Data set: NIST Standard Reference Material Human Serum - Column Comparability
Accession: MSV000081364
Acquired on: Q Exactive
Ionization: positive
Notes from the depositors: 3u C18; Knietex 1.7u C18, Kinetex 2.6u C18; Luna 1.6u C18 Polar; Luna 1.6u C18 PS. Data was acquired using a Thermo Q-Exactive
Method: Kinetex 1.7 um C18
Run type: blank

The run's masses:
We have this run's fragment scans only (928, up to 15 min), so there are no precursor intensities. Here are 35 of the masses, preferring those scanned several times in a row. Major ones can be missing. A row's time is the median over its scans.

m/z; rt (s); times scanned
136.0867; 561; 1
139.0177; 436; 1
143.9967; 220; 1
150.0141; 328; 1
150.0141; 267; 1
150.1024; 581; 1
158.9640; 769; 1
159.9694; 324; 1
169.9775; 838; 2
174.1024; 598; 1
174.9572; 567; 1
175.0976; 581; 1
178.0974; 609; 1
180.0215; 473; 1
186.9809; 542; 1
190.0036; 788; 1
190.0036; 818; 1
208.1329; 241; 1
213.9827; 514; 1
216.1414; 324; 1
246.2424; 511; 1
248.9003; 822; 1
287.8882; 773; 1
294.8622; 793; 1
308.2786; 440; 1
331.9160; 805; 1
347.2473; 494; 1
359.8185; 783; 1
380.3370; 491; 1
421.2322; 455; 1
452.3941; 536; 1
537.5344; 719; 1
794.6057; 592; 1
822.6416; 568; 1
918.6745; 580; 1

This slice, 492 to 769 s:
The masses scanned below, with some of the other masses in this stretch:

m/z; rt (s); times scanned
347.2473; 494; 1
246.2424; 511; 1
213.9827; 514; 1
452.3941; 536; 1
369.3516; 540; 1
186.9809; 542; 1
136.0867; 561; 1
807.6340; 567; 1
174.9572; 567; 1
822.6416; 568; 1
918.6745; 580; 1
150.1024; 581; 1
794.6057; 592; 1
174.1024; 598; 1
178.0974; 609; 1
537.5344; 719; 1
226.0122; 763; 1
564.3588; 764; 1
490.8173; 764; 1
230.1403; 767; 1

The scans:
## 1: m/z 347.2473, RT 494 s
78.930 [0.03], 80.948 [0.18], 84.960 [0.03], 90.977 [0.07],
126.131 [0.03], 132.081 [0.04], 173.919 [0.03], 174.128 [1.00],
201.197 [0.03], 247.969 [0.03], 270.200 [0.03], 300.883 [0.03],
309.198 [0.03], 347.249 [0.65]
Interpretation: The ion is C24H31N2+. This scan alone may not settle the call. Estimated probability 0.94.
Annotated peaks:
- 132.081: C9H10N+
- 174.128: C12H16N+ (loss of C12H15N)
- 347.249: precursor

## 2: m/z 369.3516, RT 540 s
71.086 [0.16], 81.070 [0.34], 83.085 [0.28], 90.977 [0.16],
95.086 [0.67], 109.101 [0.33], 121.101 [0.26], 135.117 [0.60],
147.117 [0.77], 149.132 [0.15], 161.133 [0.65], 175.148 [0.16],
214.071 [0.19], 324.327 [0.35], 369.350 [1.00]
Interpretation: [M+H-2H2O]+ of C27H48O2; a weak lead is 5-beta-cholestan-3-beta,6-beta-diol, CC(C)CCCC(C)C1CCC2C3CC(O)C4CC(O)CCC4(C)C3CCC12C or something close to it. Estimated probability 0.67. Class: Steroids and steroid derivatives.
Annotated peaks:
- 71.086: C5H11+
- 81.070: C6H9+
- 83.085: C6H11+
- 95.086: C7H11+
- 109.101: C8H13+
- 121.101: C9H13+
- 135.117: C10H15+
- 147.117: C11H15+
- 149.132: C11H17+
- 161.133: C12H17+
- 175.148: C13H19+ (loss of C14H26)
- 369.350: precursor

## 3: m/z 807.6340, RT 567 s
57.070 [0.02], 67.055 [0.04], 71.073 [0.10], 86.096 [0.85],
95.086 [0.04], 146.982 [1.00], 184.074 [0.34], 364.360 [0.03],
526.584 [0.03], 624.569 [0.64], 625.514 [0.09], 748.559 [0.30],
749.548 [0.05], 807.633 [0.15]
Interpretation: A weak lead: SM 40:2;O2, C45H89N2O6P, [M+Na]+. Estimated probability 0.61.
Annotated peaks:
- 86.096: C5H12N+
- 95.086: C7H11+
- 146.982: C2H5NaO4P+
- 748.559: C42H80NNaO6P+ (loss of C3H9N)
- 807.633: precursor

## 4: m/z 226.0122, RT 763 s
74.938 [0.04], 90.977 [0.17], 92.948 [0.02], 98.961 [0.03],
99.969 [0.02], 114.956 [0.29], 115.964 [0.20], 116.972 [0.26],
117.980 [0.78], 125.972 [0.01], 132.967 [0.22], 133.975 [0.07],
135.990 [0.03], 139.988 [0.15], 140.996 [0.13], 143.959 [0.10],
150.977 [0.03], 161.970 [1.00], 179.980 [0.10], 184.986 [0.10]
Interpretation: Likely inorganic or metal-containing ion. Estimated probability 0.80.

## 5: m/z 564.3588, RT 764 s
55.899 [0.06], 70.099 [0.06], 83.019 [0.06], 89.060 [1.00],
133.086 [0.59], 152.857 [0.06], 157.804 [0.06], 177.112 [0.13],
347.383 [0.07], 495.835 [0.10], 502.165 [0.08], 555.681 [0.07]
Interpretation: Formula candidates: C28H56NO6P2+ 0.14. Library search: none.

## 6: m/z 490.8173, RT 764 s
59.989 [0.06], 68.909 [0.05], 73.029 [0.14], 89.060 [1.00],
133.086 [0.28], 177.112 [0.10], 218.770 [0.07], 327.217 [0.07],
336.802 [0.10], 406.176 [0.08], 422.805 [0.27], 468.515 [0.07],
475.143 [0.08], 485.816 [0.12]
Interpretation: No confident formula. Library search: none.

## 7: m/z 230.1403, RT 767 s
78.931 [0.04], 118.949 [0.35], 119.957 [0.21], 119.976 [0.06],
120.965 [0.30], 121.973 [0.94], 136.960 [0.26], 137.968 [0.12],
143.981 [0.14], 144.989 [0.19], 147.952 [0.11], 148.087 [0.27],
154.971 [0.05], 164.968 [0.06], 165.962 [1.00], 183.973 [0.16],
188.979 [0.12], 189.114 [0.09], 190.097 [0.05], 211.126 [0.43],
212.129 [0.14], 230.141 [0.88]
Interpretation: Tentative composition C12H16N5+. This scan alone may not settle the call. Much of the strong signal is not assigned to this ion.

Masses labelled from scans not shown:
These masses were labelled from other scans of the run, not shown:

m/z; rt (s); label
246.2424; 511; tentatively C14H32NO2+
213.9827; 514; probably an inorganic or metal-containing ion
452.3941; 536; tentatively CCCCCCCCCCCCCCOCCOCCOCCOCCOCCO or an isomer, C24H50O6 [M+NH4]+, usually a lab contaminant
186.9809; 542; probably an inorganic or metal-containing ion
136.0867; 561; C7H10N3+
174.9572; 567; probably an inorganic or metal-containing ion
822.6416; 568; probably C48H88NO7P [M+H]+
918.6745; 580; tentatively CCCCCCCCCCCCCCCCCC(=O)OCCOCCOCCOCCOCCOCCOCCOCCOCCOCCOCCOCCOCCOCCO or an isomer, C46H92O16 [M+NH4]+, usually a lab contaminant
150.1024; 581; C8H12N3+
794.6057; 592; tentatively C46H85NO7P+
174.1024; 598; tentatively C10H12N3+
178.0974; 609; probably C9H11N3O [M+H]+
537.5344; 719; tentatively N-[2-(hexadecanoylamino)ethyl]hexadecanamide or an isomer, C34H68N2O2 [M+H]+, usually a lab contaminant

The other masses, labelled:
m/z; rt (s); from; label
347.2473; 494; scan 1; probably C24H31N2+
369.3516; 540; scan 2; tentatively 5-beta-cholestan-3-beta,6-beta-diol or an isomer, C27H48O2 [M+H-2H2O]+
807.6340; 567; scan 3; tentatively SM 40:2;O2, C45H89N2O6P [M+Na]+
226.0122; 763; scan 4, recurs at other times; probably an inorganic or metal-containing ion (perhaps background, or a peak's tail)
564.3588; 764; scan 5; unlabelled
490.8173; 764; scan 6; unlabelled
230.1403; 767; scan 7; tentatively C12H16N5+ (the spectrum may be mixed)